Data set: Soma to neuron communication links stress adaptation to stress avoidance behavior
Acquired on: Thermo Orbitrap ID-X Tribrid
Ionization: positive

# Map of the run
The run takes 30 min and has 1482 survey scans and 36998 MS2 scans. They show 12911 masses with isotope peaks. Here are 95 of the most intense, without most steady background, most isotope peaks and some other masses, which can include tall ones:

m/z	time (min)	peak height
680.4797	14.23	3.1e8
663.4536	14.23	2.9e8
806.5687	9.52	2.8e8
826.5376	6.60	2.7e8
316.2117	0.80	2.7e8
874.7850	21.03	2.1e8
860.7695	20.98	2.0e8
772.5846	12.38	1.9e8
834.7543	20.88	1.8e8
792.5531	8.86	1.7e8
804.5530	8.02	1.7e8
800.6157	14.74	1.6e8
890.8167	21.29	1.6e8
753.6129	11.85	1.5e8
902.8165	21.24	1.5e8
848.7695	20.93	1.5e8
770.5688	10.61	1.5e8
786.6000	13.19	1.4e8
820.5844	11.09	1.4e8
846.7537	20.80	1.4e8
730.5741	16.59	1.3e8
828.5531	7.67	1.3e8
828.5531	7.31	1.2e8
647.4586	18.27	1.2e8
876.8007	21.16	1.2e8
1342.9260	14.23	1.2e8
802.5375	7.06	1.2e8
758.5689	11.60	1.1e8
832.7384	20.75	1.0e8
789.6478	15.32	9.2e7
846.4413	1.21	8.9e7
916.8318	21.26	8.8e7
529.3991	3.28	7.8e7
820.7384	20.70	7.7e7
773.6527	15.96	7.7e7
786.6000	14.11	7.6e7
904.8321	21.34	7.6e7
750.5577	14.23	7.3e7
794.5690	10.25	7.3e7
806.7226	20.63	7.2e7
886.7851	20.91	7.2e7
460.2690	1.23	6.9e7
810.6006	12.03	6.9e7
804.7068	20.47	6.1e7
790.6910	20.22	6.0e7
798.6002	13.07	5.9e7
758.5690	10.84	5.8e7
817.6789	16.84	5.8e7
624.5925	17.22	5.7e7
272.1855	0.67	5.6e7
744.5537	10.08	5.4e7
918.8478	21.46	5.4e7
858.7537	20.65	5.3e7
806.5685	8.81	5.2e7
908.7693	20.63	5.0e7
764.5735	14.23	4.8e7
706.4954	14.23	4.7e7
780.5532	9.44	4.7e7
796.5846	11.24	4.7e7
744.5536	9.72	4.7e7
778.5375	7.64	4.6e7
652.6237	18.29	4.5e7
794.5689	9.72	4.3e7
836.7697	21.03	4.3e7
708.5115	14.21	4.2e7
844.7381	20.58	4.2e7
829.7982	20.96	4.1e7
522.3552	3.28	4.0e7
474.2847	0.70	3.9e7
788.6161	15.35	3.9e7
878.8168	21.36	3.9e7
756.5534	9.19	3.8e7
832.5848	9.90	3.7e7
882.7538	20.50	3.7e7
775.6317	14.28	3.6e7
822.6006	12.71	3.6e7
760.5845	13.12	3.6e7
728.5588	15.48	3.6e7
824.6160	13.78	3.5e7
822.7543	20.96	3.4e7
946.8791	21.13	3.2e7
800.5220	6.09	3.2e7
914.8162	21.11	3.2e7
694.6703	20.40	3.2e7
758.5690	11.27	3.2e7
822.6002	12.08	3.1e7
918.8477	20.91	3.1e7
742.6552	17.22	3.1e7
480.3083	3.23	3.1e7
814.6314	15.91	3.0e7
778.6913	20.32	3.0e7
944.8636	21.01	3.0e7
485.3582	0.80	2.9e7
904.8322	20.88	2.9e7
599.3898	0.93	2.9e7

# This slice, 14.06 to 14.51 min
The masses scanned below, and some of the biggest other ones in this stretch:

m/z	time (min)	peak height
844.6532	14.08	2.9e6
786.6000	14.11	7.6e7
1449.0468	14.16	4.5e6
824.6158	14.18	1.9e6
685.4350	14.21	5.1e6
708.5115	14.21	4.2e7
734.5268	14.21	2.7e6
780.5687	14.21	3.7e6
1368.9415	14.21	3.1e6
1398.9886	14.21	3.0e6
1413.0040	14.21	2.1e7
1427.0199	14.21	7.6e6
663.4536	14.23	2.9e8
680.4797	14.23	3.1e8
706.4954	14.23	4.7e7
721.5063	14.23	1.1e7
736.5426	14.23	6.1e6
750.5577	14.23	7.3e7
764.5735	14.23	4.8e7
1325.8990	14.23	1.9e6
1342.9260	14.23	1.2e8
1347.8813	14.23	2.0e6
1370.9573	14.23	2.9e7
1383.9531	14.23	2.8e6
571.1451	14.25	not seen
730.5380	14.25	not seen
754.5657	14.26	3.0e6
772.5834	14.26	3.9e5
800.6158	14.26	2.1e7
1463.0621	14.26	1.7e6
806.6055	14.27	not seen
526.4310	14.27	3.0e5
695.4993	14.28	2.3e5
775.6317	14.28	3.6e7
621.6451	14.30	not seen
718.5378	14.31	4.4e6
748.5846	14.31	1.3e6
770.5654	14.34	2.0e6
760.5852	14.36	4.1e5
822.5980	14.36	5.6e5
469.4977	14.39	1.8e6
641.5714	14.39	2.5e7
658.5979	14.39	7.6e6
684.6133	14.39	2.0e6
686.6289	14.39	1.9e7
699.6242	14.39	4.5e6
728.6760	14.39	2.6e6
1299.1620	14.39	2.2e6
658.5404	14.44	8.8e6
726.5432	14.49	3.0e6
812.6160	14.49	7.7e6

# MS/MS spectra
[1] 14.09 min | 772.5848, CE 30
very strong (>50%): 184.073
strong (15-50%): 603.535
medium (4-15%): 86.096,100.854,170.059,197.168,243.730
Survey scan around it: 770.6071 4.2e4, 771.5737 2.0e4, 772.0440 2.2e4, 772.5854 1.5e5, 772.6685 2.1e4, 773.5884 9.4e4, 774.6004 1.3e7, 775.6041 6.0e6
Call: The ion is C43H83NO8P+. Class: Glycerophospholipids.
Peaks: 184.073: C5H15NO4P+; 170.059: C11H8NO+; 86.096: C5H12N+

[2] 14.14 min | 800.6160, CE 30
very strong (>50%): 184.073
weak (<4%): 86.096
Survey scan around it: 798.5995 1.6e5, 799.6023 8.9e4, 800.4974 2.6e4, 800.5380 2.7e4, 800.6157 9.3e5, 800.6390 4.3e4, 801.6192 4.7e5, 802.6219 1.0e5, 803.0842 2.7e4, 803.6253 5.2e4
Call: Likely formula C45H86NO8P ([M+H]+, ion C45H87NO8P+). Class: Glycerophospholipids.
Peaks: 184.073: C5H15NO4P+

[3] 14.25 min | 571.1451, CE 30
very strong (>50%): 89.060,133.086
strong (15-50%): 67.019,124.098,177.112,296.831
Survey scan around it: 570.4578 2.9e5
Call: Low-mass fragments fit 133.086 C6H13O3+, 89.060 C4H9O2+. No confident formula. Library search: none.

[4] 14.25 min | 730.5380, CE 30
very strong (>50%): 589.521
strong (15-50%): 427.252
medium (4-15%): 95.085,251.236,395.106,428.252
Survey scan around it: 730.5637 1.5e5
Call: [M+H]+ of PE 35:2, C40H76NO8P (rule-based lipid annotation).
Peaks: 251.236: C17H31O+; 95.085: C7H11+

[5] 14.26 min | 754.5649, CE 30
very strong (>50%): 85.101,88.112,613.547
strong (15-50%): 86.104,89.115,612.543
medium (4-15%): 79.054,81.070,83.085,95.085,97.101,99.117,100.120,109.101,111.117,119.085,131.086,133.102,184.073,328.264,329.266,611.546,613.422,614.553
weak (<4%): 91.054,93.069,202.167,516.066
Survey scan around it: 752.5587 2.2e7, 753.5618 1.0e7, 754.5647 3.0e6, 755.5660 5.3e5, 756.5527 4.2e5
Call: Ion formula probably C43H79NO7P+. What was isolated is the M+2 isotope of that ion.

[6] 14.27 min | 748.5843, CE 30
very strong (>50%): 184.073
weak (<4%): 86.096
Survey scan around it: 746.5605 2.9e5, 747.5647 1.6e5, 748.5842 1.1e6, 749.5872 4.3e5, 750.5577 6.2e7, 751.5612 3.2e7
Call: [M+H]+ of PC 33:0, C41H82NO8P.
Peaks: 184.073: C5H15NO4P+

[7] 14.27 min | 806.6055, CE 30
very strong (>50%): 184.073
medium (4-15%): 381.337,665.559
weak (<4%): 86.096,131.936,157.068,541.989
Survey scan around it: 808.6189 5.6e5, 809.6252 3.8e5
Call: The ion is C47H85NO7P+. Class: Glycerophospholipids.
Peaks: 184.073: C5H15NO4P+

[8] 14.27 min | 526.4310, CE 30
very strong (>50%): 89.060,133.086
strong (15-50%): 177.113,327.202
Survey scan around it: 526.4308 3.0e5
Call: Likely formula C27H56O8 ([M+NH4]+, ion C27H60NO8+).
Peaks: 327.202: C14H31O8+
Candidates for C27H56O8 [M+NH4]+, with the chance of each: 19% CCCCCCCCCCCCCOCCOCCOCCOCCOCCOCCOCCO; 10% CCCCCCCCCCCC(C)OCCOCCOCCOCCOCCOCCOCCO (in silico); 71% not listed

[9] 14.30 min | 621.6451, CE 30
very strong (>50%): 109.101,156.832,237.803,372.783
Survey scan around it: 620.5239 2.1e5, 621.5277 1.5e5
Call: Likely inorganic or metal-containing ion.

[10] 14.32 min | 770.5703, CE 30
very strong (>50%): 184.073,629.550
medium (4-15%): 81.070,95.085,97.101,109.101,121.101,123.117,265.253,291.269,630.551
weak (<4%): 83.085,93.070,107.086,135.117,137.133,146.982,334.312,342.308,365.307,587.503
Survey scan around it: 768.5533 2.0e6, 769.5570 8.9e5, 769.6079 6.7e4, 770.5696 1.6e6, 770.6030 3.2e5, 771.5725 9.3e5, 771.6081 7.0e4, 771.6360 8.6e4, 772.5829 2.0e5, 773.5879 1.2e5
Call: The ion is C43H81NO8P+. Class: Glycerophospholipids.
Peaks: 629.550: C41H73O4+; 265.253: C18H33O+; 184.073: C5H15NO4P+; 123.117: C9H15+; 121.101: C9H13+; 109.101: C8H13+; 97.101: C7H13+; 95.085: C7H11+; 81.070: C6H9+

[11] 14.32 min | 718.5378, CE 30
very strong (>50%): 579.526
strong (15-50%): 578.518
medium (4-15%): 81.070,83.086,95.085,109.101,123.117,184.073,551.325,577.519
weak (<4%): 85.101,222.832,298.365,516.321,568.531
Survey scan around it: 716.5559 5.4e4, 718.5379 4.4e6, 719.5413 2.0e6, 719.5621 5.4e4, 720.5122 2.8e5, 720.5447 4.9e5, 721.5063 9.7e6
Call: The ion is C39H77NO8P+. Class: Glycerophospholipids.
Peaks: 577.519: C37H69O4+; 184.073: C5H15NO4P+; 123.117: C9H15+; 109.101: C8H13+; 95.085: C7H11+; 83.086: C6H11+; 81.070: C6H9+

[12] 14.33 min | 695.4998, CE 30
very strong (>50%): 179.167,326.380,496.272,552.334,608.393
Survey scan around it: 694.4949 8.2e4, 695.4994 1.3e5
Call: Ion formula probably C38H73NaO7P+. Another ion of the same compound would help confirm this. Some main peaks are unassigned, so the spectrum may be mixed.

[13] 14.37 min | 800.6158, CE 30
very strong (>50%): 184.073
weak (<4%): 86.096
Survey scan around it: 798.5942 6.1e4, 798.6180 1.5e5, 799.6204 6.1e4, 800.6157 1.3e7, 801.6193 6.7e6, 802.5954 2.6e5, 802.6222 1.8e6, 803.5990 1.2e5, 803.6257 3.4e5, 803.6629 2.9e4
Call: Likely formula C45H86NO8P ([M+H]+, ion C45H87NO8P+). Class: Glycerophospholipids.
Peaks: 184.073: C5H15NO4P+

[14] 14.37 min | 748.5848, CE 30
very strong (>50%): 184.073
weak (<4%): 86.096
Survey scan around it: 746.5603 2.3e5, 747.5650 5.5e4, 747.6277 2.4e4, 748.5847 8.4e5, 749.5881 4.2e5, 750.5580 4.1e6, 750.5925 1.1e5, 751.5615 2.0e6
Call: Likely formula C41H82NO8P ([M+H]+, ion C41H83NO8P+). Class: Glycerophospholipids.
Peaks: 184.073: C5H15NO4P+

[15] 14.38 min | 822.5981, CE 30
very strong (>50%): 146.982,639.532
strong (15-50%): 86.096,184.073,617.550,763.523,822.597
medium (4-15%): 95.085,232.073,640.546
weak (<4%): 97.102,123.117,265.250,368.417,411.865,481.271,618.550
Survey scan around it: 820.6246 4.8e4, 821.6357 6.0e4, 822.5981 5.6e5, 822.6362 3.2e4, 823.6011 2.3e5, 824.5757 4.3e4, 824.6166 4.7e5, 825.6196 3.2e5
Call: Ion formula probably C45H86NNaO8P+.
Peaks: 822.597: precursor; 763.523: C42H77NaO8P+ (loss of C3H9N); 617.550: C40H73O4+; 146.982: C2H5NaO4P+; 95.085: C7H11+; 86.096: C5H12N+

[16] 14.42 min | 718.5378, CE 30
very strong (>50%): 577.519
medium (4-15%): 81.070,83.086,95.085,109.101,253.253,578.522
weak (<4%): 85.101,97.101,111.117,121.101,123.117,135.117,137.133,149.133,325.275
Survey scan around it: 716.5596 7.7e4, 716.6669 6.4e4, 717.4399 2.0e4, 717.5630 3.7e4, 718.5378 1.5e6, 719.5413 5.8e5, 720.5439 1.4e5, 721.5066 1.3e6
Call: PE 34:1, C39H76NO8P, [M+H]+; phosphatidylethanolamine by its class-specific fragments.
Peaks: 577.519: C37H69O4+; 253.253: C17H33O+; 109.101: C8H13+; 95.085: C7H11+; 83.086: C6H11+; 81.070: C6H9+

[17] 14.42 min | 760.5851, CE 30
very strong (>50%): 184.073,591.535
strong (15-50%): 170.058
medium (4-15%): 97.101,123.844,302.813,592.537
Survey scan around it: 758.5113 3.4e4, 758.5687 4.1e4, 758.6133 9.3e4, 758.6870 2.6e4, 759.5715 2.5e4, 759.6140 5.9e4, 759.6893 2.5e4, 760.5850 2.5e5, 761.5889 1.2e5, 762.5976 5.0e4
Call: Fragments are those of a phosphatidylcholine. Mass fits PC 34:1, C42H82NO8P, as [M+H]+.
Peaks: 591.535: C38H71O4+; 184.073: C5H15NO4P+; 170.058: C4H13NO4P+; 97.101: C7H13+

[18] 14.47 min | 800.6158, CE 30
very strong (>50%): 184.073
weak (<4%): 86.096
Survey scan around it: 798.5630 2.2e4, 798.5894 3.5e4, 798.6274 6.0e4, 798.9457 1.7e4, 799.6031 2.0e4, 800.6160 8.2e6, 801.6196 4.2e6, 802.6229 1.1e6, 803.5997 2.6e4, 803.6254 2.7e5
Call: Likely formula C45H86NO8P ([M+H]+, ion C45H87NO8P+). Class: Glycerophospholipids.
Peaks: 184.073: C5H15NO4P+

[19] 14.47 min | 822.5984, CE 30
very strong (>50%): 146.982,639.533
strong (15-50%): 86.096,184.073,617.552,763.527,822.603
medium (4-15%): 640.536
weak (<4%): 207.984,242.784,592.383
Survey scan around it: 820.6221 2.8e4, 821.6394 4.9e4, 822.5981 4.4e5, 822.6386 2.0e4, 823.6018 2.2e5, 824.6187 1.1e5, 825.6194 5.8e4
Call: Ion formula probably C45H86NNaO8P+.
Peaks: 822.603: precursor; 617.552: C43H71NO+•; 146.982: C2H5NaO4P+; 86.096: C5H12N+

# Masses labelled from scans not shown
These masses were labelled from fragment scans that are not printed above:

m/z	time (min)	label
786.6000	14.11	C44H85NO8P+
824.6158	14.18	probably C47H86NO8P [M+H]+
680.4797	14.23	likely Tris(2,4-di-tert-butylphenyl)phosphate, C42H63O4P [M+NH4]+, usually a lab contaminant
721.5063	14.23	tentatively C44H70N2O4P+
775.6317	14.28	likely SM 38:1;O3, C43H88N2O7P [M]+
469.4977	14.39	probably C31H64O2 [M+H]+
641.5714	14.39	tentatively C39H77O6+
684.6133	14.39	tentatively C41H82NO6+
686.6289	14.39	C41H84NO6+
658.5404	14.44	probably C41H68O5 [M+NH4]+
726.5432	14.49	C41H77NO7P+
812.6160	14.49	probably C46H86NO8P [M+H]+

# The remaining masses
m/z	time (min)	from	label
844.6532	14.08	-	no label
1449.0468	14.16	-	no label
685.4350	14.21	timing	probably [M+Na]+ of the molecule that gives 680.4797 (likely Tris(2,4-di-tert-butylphenyl)phosphate), usually a lab contaminant
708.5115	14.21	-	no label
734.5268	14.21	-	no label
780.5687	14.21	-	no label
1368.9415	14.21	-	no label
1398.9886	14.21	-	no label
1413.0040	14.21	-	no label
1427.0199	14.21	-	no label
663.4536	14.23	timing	probably [M+H]+ of the molecule that gives 680.4797 (likely Tris(2,4-di-tert-butylphenyl)phosphate), usually a lab contaminant
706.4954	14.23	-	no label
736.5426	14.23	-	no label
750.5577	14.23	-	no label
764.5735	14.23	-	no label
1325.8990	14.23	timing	probably [2M+H]+ of the molecule that gives 680.4797 (likely Tris(2,4-di-tert-butylphenyl)phosphate), usually a lab contaminant
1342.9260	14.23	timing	probably [2M+NH4]+ of the molecule that gives 680.4797 (likely Tris(2,4-di-tert-butylphenyl)phosphate), usually a lab contaminant
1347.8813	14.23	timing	probably [2M+Na]+ of the molecule that gives 680.4797 (likely Tris(2,4-di-tert-butylphenyl)phosphate), usually a lab contaminant
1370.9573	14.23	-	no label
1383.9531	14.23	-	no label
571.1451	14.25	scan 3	no label
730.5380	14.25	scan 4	PE 35:2, C40H76NO8P [M+H]+ (not in the survey scan, so doubtful)
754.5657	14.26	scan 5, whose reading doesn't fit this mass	no label
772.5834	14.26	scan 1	C43H83NO8P+
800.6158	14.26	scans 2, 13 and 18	probably C45H86NO8P [M+H]+
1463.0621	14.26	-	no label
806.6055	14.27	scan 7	C47H85NO7P+ (not in the survey scan, so doubtful)
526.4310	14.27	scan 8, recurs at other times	probably C27H56O8 [M+NH4]+ (perhaps background, or a peak's tail)
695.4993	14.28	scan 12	tentatively C38H73NaO7P+ (the spectrum may be mixed)
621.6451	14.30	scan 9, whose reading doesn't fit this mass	no label
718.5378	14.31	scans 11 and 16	PE 34:1, C39H76NO8P [M+H]+
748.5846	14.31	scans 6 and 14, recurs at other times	PC 33:0, C41H82NO8P [M+H]+ (perhaps background, or a peak's tail)
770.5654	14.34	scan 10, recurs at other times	C43H81NO8P+ (perhaps background, or a peak's tail)
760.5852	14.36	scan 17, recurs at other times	PC 34:1, C42H82NO8P [M+H]+ (perhaps background, or a peak's tail)
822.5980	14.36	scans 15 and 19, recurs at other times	tentatively C45H86NNaO8P+ (perhaps background, or a peak's tail)
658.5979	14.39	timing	probably [M+NH4]+ of the molecule that gives 641.5714 (tentatively C39H76O6)
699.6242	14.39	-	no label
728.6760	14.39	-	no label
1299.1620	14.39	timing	probably [2M+NH4]+ of the molecule that gives 641.5714 (tentatively C39H76O6)

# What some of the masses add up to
- At 14.23 min, 6 masses probably come from one molecule, likely Tris(2,4-di-tert-butylphenyl)phosphate (C42H63O4P), usually a lab contaminant: 680.4797 [M+NH4]+, 663.4536 [M+H]+, 685.4350 [M+Na]+, 1325.8990 [2M+H]+, 1347.8813 [2M+Na]+ and 1342.9260 [2M+NH4]+.
- At 14.39 min, 3 masses probably come from one molecule, C39H76O6: 641.5714 [M+H]+, 658.5979 [M+NH4]+ and 1299.1620 [2M+NH4]+.